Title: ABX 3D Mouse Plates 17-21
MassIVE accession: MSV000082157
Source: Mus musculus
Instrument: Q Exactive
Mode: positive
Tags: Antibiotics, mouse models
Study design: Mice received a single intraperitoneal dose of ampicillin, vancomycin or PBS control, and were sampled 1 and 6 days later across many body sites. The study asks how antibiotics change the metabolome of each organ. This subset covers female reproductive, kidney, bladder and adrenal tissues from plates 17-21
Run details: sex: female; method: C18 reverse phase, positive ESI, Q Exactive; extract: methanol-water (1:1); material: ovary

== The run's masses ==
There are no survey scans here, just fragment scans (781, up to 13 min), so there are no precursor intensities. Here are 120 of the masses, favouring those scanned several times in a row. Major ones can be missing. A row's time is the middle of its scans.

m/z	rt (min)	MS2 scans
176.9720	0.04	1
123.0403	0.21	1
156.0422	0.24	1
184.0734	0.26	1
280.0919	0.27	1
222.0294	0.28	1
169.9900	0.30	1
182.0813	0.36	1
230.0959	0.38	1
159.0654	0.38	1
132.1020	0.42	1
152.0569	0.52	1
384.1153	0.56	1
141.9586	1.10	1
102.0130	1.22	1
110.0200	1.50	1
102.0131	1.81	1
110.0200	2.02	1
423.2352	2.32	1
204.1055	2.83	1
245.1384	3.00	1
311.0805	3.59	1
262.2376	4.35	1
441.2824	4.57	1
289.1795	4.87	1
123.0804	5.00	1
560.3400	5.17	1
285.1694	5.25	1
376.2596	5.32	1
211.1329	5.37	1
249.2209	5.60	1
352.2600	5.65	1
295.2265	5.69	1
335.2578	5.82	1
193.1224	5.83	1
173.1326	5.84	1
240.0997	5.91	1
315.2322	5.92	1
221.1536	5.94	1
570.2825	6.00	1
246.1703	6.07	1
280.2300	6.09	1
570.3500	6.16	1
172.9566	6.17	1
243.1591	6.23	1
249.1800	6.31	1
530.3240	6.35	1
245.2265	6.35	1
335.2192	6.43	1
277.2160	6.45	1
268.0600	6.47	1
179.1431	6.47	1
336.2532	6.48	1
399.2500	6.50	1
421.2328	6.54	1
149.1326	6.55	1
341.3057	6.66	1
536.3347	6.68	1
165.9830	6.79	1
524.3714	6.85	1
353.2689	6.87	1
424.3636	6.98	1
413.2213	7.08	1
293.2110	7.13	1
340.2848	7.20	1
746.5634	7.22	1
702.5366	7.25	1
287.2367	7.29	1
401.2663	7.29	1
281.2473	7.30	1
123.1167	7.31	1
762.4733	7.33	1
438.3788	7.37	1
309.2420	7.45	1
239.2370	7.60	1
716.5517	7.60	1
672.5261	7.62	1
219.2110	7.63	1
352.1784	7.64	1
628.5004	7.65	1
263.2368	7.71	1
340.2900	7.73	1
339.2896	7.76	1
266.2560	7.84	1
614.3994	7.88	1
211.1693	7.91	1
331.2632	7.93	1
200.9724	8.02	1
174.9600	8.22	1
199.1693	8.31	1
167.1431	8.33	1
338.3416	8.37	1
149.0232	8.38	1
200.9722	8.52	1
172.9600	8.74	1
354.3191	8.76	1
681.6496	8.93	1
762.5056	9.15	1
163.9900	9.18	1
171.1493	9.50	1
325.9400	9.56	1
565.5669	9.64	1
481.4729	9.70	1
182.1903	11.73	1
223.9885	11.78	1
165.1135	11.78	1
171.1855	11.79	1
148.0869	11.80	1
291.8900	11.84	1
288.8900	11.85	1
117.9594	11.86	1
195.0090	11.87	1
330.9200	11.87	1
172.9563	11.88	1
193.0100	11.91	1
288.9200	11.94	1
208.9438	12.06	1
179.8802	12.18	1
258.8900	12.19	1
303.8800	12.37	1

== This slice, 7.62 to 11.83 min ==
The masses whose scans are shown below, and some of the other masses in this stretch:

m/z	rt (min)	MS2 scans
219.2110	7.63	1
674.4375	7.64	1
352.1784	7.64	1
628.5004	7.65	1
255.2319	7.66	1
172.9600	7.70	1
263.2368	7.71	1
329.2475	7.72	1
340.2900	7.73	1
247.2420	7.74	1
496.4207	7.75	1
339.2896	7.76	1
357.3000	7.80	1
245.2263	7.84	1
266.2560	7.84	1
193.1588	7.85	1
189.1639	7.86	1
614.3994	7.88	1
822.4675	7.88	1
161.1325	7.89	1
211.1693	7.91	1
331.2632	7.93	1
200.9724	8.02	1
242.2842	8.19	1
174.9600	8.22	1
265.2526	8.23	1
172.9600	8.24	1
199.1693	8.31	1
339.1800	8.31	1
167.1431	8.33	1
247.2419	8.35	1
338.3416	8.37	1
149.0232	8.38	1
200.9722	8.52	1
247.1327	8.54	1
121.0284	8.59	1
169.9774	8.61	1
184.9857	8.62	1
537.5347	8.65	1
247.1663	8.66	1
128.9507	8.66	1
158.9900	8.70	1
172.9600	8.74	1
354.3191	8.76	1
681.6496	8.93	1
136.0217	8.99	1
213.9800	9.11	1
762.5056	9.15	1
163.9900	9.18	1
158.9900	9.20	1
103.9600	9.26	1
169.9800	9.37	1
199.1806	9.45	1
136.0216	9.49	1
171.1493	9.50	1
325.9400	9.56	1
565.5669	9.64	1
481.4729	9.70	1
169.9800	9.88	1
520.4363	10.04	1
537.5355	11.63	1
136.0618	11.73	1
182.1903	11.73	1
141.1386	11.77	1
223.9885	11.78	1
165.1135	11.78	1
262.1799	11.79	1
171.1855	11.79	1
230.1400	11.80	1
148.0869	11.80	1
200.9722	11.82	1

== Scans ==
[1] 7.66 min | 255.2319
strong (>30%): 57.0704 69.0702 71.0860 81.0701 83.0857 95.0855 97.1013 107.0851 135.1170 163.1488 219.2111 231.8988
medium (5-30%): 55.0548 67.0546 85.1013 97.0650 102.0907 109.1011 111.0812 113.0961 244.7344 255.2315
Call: Ion formula C16H31O2+; adduct and structure open.
Peak formulas, by exact mass: 55.0548 = C4H7+; 57.0704 = C4H9+ (C12H22O2 lost); 67.0546 = C5H7+ (C11H24O2 lost); 69.0702 = C5H9+ (C11H22O2 lost); 71.0860 = C5H11+ (C11H20O2 lost); 81.0701 = C6H9+ (C10H22O2 lost); 83.0857 = C6H11+ (C10H20O2 lost); 85.1013 = C6H13+ (C10H18O2 lost); 95.0855 = C7H11+ (C9H20O2 lost); 97.0650 = C6H9O+ (C10H22O lost); 97.1013 = C7H13+ (C9H18O2 lost); 107.0851 = C8H11+; 109.1011 = C8H13+ (C8H18O2 lost); 111.0812 = C7H11O+ (C9H20O lost); 113.0961 = C7H13O+ (C9H18O lost); 135.1170 = C10H15+; 219.2111 = C16H27+ (2 H2O lost); 255.2315 = precursor

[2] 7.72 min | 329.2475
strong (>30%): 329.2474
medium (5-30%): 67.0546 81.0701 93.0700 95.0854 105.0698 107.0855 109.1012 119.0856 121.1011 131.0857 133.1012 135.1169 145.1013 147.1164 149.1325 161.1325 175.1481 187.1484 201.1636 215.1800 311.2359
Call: Ion formula C22H33O2+; adduct and structure open.
Peak formulas, by exact mass: 67.0546 = C5H7+; 81.0701 = C6H9+; 93.0700 = C7H9+; 95.0854 = C7H11+; 105.0698 = C8H9+; 107.0855 = C8H11+; 109.1012 = C8H13+; 119.0856 = C9H11+; 121.1011 = C9H13+; 131.0857 = C10H11+ (C12H22O2 lost); 133.1012 = C10H13+ (C12H20O2 lost); 135.1169 = C10H15+ (C12H18O2 lost); 145.1013 = C11H13+ (C11H20O2 lost); 147.1164 = C11H15+ (C11H18O2 lost); 149.1325 = C11H17+ (C11H16O2 lost); 161.1325 = C12H17+ (C10H16O2 lost); 175.1481 = C13H19+ (C9H14O2 lost); 187.1484 = C14H19+ (C8H14O2 lost); 201.1636 = C15H21+ (C7H12O2 lost); 215.1800 = C16H23+ (C6H10O2 lost); 311.2359 = C22H31O+ (H2O lost); 329.2474 = precursor

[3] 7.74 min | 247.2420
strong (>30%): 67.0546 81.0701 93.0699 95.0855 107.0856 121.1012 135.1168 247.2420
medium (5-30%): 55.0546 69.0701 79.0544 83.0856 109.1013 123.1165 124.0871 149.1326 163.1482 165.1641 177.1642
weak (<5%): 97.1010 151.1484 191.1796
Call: Ion formula C18H31+; adduct and structure open.
Peak formulas, by exact mass: 55.0546 = C4H7+ (C14H24 lost); 67.0546 = C5H7+ (C13H24 lost); 69.0701 = C5H9+ (C13H22 lost); 79.0544 = C6H7+ (C12H24 lost); 81.0701 = C6H9+ (C12H22 lost); 83.0856 = C6H11+ (C12H20 lost); 93.0699 = C7H9+ (C11H22 lost); 95.0855 = C7H11+ (C11H20 lost); 97.1010 = C7H13+ (C11H18 lost); 107.0856 = C8H11+ (C10H20 lost); 109.1013 = C8H13+ (C10H18 lost); 121.1012 = C9H13+ (C9H18 lost); 123.1165 = C9H15+ (C9H16 lost); 135.1168 = C10H15+ (C8H16 lost); 149.1326 = C11H17+ (C7H14 lost); 163.1482 = C12H19+ (C6H12 lost); 165.1641 = C12H21+ (C6H10 lost); 177.1642 = C13H21+ (C5H10 lost); 191.1796 = C14H23+ (C4H8 lost); 247.2420 = precursor

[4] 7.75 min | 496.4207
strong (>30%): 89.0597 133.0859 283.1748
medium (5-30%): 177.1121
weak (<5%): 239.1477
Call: Likely formula C26H54O7 ([M+NH4]+, ion C26H58NO7+). Class: Organooxygen compounds.
Peak formulas, by exact mass: 283.1748 = C12H27O7+

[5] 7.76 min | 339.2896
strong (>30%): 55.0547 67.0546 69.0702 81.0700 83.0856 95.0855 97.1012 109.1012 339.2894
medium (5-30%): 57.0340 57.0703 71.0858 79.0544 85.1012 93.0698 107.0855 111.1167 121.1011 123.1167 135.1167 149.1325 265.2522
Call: Ion formula C21H39O3+; adduct and structure open.
Peak formulas, by exact mass: 55.0547 = C4H7+; 57.0340 = C3H5O+; 57.0703 = C4H9+; 67.0546 = C5H7+; 69.0702 = C5H9+; 71.0858 = C5H11+; 79.0544 = C6H7+; 81.0700 = C6H9+; 83.0856 = C6H11+; 85.1012 = C6H13+; 93.0698 = C7H9+; 95.0855 = C7H11+; 97.1012 = C7H13+; 107.0855 = C8H11+; 109.1012 = C8H13+; 111.1167 = C8H15+; 121.1011 = C9H13+; 123.1167 = C9H15+; 135.1167 = C10H15+; 149.1325 = C11H17+ (C10H22O3 lost); 265.2522 = C18H33O+ (C3H6O2 lost); 339.2894 = precursor

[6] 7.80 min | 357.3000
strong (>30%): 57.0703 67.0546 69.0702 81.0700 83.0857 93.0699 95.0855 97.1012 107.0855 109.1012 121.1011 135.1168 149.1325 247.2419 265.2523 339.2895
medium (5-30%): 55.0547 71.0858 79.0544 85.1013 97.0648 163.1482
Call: Tentatively the lipid MG 18:1 (C21H40O4, [M+H]+).
Peak formulas, by exact mass: 55.0547 = C4H7+; 57.0703 = C4H9+; 67.0546 = C5H7+; 69.0702 = C5H9+; 71.0858 = C5H11+; 79.0544 = C6H7+; 81.0700 = C6H9+; 83.0857 = C6H11+; 85.1013 = C6H13+; 93.0699 = C7H9+; 95.0855 = C7H11+; 97.0648 = C6H9O+; 97.1012 = C7H13+; 107.0855 = C8H11+; 109.1012 = C8H13+; 121.1011 = C9H13+; 135.1168 = C10H15+; 149.1325 = C11H17+; 163.1482 = C12H19+; 247.2419 = C18H31+; 265.2523 = C18H33O+ (C3H8O3 lost); 339.2895 = C21H39O3+ (H2O lost)

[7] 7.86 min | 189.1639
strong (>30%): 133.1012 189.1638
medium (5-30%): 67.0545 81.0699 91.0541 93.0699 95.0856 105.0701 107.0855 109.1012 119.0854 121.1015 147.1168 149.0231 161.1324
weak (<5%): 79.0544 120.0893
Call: Ion formula C14H21+; adduct and structure open.
Peak formulas, by exact mass: 67.0545 = C5H7+ (C9H14 lost); 79.0544 = C6H7+ (C8H14 lost); 81.0699 = C6H9+ (C8H12 lost); 91.0541 = C7H7+ (C7H14 lost); 93.0699 = C7H9+ (C7H12 lost); 95.0856 = C7H11+ (C7H10 lost); 105.0701 = C8H9+ (C6H12 lost); 107.0855 = C8H11+ (C6H10 lost); 109.1012 = C8H13+ (C6H8 lost); 119.0854 = C9H11+ (C5H10 lost); 121.1015 = C9H13+ (C5H8 lost); 133.1012 = C10H13+ (C4H8 lost); 147.1168 = C11H15+ (C3H6 lost); 161.1324 = C12H17+ (C2H4 lost); 189.1638 = precursor

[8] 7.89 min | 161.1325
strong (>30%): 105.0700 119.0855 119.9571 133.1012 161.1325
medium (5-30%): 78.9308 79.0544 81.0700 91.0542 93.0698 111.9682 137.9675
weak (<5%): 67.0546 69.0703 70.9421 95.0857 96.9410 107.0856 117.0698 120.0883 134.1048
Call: Ion formula C12H17+; adduct and structure open.
Peak formulas, by exact mass: 67.0546 = C5H7+ (C7H10 lost); 69.0703 = C5H9+ (C7H8 lost); 79.0544 = C6H7+ (C6H10 lost); 81.0700 = C6H9+ (C6H8 lost); 91.0542 = C7H7+ (C5H10 lost); 93.0698 = C7H9+ (C5H8 lost); 95.0857 = C7H11+ (C5H6 lost); 105.0700 = C8H9+ (C4H8 lost); 119.0855 = C9H11+ (C3H6 lost); 133.1012 = C10H13+ (C2H4 lost); 161.1325 = precursor
Ranked candidates for C12H18O [M+H-H2O]+: CC1(C)C2CC=C(C3(O)CC3)C1C2, p=0.13; 2-ethenyl-6-ethylidenebicyclo[2.2.2]octan-2-ol, C=CC1(O)CC2CCC1C(=CC)C2, p=0.08; not listed, p=0.79

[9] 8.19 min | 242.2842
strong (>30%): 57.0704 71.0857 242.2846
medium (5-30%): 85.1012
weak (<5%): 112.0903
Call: Ion formula C16H36N+; adduct and structure open.
Peak formulas, by exact mass: 57.0704 = C4H9+ (C12H27N lost); 71.0857 = C5H11+ (C11H25N lost); 85.1012 = C6H13+ (C10H23N lost); 242.2846 = precursor

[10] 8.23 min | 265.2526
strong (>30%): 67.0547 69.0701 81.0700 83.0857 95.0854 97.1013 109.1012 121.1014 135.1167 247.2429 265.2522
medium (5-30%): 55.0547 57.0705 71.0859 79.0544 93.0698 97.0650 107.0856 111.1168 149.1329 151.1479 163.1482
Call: FA 18:1, C18H34O2, [M+H-H2O]+ (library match).
Peak formulas, by exact mass: 55.0547 = C4H7+; 57.0705 = C4H9+; 67.0547 = C5H7+ (C13H26O lost); 69.0701 = C5H9+ (C13H24O lost); 71.0859 = C5H11+ (C13H22O lost); 79.0544 = C6H7+ (C12H26O lost); 81.0700 = C6H9+ (C12H24O lost); 83.0857 = C6H11+ (C12H22O lost); 93.0698 = C7H9+ (C11H24O lost); 95.0854 = C7H11+ (C11H22O lost); 97.0650 = C6H9O+ (C12H24 lost); 97.1013 = C7H13+ (C11H20O lost); 107.0856 = C8H11+ (C10H22O lost); 109.1012 = C8H13+ (C10H20O lost); 111.1168 = C8H15+ (C10H18O lost); 121.1014 = C9H13+ (C9H20O lost); 135.1167 = C10H15+ (C8H18O lost); 149.1329 = C11H17+ (C7H16O lost); 151.1479 = C11H19+ (C7H14O lost); 163.1482 = C12H19+ (C6H14O lost); 247.2429 = C18H31+ (H2O lost); 265.2522 = precursor

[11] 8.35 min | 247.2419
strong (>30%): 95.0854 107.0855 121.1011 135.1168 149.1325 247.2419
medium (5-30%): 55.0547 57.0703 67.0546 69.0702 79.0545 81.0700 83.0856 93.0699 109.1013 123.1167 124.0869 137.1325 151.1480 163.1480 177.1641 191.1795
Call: Ion formula C18H31+; adduct and structure open.
Peak formulas, by exact mass: 55.0547 = C4H7+ (C14H24 lost); 57.0703 = C4H9+ (C14H22 lost); 67.0546 = C5H7+ (C13H24 lost); 69.0702 = C5H9+ (C13H22 lost); 79.0545 = C6H7+ (C12H24 lost); 81.0700 = C6H9+ (C12H22 lost); 83.0856 = C6H11+ (C12H20 lost); 93.0699 = C7H9+ (C11H22 lost); 95.0854 = C7H11+ (C11H20 lost); 107.0855 = C8H11+ (C10H20 lost); 109.1013 = C8H13+ (C10H18 lost); 121.1011 = C9H13+ (C9H18 lost); 123.1167 = C9H15+ (C9H16 lost); 135.1168 = C10H15+ (C8H16 lost); 137.1325 = C10H17+ (C8H14 lost); 149.1325 = C11H17+ (C7H14 lost); 151.1480 = C11H19+ (C7H12 lost); 163.1480 = C12H19+ (C6H12 lost); 177.1641 = C13H21+ (C5H10 lost); 191.1795 = C14H23+ (C4H8 lost); 247.2419 = precursor

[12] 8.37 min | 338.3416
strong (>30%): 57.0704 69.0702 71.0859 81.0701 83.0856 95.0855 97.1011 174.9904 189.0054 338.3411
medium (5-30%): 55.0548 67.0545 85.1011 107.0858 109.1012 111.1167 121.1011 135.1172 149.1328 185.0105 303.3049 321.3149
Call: [M+H]+ of C22H43NO. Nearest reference: FA 22:1 amide; the fit is partial. The chain is known only by its carbons and double bonds.
Peak formulas, by exact mass: 55.0548 = C4H7+; 57.0704 = C4H9+; 67.0545 = C5H7+; 69.0702 = C5H9+; 71.0859 = C5H11+; 81.0701 = C6H9+; 83.0856 = C6H11+; 85.1011 = C6H13+; 95.0855 = C7H11+; 97.1011 = C7H13+; 107.0858 = C8H11+; 109.1012 = C8H13+; 111.1167 = C8H15+; 121.1011 = C9H13+; 135.1172 = C10H15+; 149.1328 = C11H17+; 303.3049 = C22H39+ (H2O + NH3 lost); 321.3149 = C22H41O+ (NH3 lost); 338.3411 = precursor

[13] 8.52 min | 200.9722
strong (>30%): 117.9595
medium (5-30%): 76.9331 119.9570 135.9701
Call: Likely inorganic or metal-containing ion.

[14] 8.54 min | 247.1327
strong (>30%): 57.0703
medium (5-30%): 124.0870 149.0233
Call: Tentative composition C15H19O3+.
Peak formulas, by exact mass: 57.0703 = C4H9+ (C11H10O3 lost); 149.0233 = C8H5O3+ (C7H14 lost)

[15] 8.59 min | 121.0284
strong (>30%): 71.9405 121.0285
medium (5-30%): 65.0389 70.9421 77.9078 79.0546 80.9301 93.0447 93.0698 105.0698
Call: Ion formula C7H5O2+; adduct and structure open. Possibly formed in the source.

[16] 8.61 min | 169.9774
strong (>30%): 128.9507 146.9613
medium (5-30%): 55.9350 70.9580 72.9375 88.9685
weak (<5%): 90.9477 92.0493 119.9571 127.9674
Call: Likely inorganic or metal-containing ion.

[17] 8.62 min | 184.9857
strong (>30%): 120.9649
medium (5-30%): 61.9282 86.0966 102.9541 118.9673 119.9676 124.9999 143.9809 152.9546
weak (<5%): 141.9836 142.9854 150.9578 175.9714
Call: Likely inorganic or metal-containing ion.

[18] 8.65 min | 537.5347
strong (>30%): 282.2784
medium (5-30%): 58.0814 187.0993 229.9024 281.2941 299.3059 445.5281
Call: Tentatively N-[2-(hexadecanoylamino)ethyl]hexadecanamide, CCCCCCCCCCCCCCCC(=O)NCCNC(=O)CCCCCCCCCCCCCCC or a related isomer (C34H68N2O2, [M+H]+). Class: Fatty Acyls.
Peak formulas, by exact mass: 281.2941 = C18H37N2+; 282.2784 = C18H36NO+; 299.3059 = C18H39N2O+
Ranked candidates for C34H68N2O2 [M+H]+: N-[2-(hexadecanoylamino)ethyl]hexadecanamide, CCCCCCCCCCCCCCCC(=O)NCCNC(=O)CCCCCCCCCCCCCCC, p=0.42; 2-hexyl-N-[2-(2-hexyldecanoylamino)ethyl]decanamide, CCCCCCCCC(CCCCCC)C(=O)NCCNC(=O)C(CCCCCC)CCCCCCCC, p=0.04; not listed, p=0.54

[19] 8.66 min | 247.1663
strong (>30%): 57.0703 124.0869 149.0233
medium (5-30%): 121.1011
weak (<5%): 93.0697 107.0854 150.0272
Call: Tentative composition C12H19N6+.
Peak formulas, by exact mass: 57.0703 = C4H9+ (C8H10N6 lost); 124.0869 = C6H10N3+ (C6H9N3 lost)

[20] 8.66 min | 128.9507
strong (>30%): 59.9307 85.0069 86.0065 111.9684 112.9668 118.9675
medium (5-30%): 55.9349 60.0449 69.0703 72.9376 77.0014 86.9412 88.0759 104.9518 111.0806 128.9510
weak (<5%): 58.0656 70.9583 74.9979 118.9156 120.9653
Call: Likely inorganic or metal-containing ion. A better scan would help confirm this.

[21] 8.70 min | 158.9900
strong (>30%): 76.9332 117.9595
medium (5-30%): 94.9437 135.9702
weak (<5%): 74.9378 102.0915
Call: Likely inorganic or metal-containing ion.

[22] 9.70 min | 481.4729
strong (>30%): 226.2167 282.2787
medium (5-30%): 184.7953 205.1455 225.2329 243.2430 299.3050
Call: Likely formula C30H60N2O2 ([M+H]+, ion C30H61N2O2+).
Peak formulas, by exact mass: 225.2329 = C14H29N2+; 226.2167 = C14H28NO+; 243.2430 = C14H31N2O+; 282.2787 = C18H36NO+ (C12H25NO lost); 299.3050 = C18H39N2O+ (C12H22O lost)
Ranked candidates for C30H60N2O2 [M+H]+: CCCCCCCCCCCCCCCC(=O)NCCNC(=O)CCCCCCCCCCC (in silico), p=0.18; not listed, p=0.82

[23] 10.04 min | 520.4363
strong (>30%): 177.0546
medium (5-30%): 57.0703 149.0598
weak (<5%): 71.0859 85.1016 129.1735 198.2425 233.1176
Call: Likely formula C32H54O4 ([M+NH4]+, ion C32H58NO4+).
Peak formulas, by exact mass: 57.0703 = C4H9+; 71.0859 = C5H11+; 85.1016 = C6H13+; 149.0598 = C9H9O2+; 177.0546 = C10H9O3+; 233.1176 = C14H17O3+

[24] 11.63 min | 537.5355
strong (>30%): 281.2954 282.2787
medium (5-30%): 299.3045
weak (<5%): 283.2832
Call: Likely formula C34H68N2O2 ([M+H]+, ion C34H69N2O2+).
Peak formulas, by exact mass: 281.2954 = C18H37N2+; 282.2787 = C18H36NO+
Ranked candidates for C34H68N2O2 [M+H]+: N-[2-(hexadecanoylamino)ethyl]hexadecanamide, CCCCCCCCCCCCCCCC(=O)NCCNC(=O)CCCCCCCCCCCCCCC, p=0.58; not listed, p=0.42

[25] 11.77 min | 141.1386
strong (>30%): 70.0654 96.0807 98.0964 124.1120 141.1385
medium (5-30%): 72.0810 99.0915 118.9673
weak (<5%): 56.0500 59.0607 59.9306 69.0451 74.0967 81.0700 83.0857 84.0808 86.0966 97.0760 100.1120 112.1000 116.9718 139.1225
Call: Likely formula C8H16N2 ([M+H]+, ion C8H17N2+).
Peak formulas, by exact mass: 56.0500 = C3H6N+ (C5H11N lost); 69.0451 = C3H5N2+ (C5H12 lost); 70.0654 = C4H8N+ (C4H9N lost); 72.0810 = C4H10N+ (C4H7N lost); 74.0967 = C4H12N+ (C4H5N lost); 81.0700 = C6H9+ (C2H8N2 lost); 96.0807 = C6H10N+ (C2H7N lost); 97.0760 = C5H9N2+ (C3H8 lost); 98.0964 = C6H12N+ (C2H5N lost); 99.0915 = C5H11N2+ (C3H6 lost); 100.1120 = C6H14N+ (C2H3N lost); 124.1120 = C8H14N+ (NH3 lost); 141.1385 = precursor

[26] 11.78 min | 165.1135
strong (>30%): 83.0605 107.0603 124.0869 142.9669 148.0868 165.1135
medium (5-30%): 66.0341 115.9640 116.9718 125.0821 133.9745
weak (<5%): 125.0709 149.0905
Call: Ion formula C8H13N4+; adduct and structure open.
Peak formulas, by exact mass: 66.0341 = C4H4N+ (C4H9N3 lost); 83.0605 = C4H7N2+ (C4H6N2 lost); 107.0603 = C6H7N2+ (C2H6N2 lost); 124.0869 = C6H10N3+ (C2H3N lost); 125.0821 = C5H9N4+ (C3H4 lost); 148.0868 = C8H10N3+ (NH3 lost); 165.1135 = precursor

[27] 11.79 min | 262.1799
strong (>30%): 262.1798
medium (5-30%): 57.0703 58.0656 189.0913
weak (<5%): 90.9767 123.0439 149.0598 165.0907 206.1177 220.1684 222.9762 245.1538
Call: Ion formula C16H24NO2+; adduct and structure open.
Peak formulas, by exact mass: 57.0703 = C4H9+; 58.0656 = C3H8N+; 189.0913 = C12H13O2+ (C4H11N lost); 206.1177 = C12H16NO2+ (C4H8 lost); 245.1538 = C16H21O2+ (NH3 lost); 262.1798 = precursor

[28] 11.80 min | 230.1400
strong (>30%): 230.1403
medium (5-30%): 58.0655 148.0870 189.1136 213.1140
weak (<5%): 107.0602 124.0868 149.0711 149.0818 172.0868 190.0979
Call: Ion formula C12H16N5+; adduct and structure open.
Peak formulas, by exact mass: 58.0655 = C3H8N+ (C9H8N4 lost); 107.0602 = C6H7N2+ (C6H9N3 lost); 124.0868 = C6H10N3+ (C6H6N2 lost); 148.0870 = C8H10N3+ (C4H6N2 lost); 172.0868 = C10H10N3+ (C2H6N2 lost); 189.1136 = C10H13N4+ (C2H3N lost); 213.1140 = C12H13N4+ (NH3 lost); 230.1403 = precursor

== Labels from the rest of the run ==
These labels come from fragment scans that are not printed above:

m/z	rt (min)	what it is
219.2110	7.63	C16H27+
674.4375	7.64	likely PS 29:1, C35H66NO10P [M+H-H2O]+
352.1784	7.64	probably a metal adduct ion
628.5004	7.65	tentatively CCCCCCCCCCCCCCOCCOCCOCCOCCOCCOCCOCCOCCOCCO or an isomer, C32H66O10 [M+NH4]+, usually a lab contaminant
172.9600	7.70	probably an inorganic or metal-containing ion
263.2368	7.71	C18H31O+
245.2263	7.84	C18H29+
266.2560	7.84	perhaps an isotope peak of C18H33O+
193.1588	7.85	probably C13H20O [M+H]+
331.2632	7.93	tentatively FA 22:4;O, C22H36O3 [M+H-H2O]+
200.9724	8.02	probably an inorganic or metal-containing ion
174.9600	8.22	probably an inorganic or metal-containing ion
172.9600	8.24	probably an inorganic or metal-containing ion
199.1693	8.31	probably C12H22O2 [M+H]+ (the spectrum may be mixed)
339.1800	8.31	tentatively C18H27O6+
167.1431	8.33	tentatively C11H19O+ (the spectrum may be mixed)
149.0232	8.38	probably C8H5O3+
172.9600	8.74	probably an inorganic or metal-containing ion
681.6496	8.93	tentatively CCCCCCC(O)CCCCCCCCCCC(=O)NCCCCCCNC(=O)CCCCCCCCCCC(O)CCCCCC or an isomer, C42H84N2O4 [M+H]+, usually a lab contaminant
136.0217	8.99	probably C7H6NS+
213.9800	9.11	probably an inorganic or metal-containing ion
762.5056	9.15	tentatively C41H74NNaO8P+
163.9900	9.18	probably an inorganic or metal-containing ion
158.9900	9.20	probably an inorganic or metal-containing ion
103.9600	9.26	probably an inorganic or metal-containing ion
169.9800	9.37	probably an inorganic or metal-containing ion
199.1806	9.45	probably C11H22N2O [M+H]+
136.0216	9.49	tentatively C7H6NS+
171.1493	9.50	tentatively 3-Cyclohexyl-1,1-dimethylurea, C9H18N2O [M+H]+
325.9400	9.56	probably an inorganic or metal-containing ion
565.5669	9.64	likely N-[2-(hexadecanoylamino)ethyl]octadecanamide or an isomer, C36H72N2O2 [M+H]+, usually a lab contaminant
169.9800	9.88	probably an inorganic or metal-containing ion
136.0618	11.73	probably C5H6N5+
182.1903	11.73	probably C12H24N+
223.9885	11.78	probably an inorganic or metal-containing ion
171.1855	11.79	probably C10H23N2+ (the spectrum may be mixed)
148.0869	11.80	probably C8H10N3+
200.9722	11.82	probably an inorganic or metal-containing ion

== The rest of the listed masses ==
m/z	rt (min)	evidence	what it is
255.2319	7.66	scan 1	C16H31O2+
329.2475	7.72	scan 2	C22H33O2+
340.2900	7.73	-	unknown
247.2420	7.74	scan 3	C18H31+
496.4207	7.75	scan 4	probably C26H54O7 [M+NH4]+, in a PEG-type series, so probably a contaminant
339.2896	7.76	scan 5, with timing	probably [M+H-H2O]+ of the molecule that gives 357.3000 (tentatively MG 18:1)
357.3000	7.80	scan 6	tentatively MG 18:1, C21H40O4 [M+H]+
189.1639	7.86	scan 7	C14H21+
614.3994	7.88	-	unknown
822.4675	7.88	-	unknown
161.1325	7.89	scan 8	C12H17+
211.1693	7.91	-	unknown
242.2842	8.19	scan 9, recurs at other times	C16H36N+ (perhaps background, or a peak's tail)
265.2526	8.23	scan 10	putatively FA 18:1, C18H34O2 [M+H-H2O]+
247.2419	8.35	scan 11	C18H31+
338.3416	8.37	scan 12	tentatively FA 22:1 amide or an isomer, C22H43NO [M+H]+, usually a lab contaminant
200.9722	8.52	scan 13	probably an inorganic or metal-containing ion
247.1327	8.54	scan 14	tentatively C15H19O3+
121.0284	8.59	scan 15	probably C7H5O2+
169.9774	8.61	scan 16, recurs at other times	probably an inorganic or metal-containing ion (perhaps background, or a peak's tail)
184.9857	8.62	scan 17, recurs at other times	probably an inorganic or metal-containing ion (perhaps background, or a peak's tail)
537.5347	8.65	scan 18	tentatively N-[2-(hexadecanoylamino)ethyl]hexadecanamide or an isomer, C34H68N2O2 [M+H]+, usually a lab contaminant
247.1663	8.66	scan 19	tentatively C12H19N6+
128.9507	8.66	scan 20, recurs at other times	probably an inorganic or metal-containing ion (perhaps background, or a peak's tail)
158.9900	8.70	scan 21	probably an inorganic or metal-containing ion
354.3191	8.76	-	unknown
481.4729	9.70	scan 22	probably C30H60N2O2 [M+H]+
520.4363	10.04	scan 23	probably C32H54O4 [M+NH4]+
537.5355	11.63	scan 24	probably C34H68N2O2 [M+H]+
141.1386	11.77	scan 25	probably C8H16N2 [M+H]+
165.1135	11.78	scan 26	C8H13N4+
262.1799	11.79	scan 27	C16H24NO2+
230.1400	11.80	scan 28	C12H16N5+

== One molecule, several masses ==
- At 7.80 min, 2 masses probably come from one molecule, tentatively MG 18:1 (C21H40O4): 357.3000 [M+H]+ and 339.2896 [M+H-H2O]+.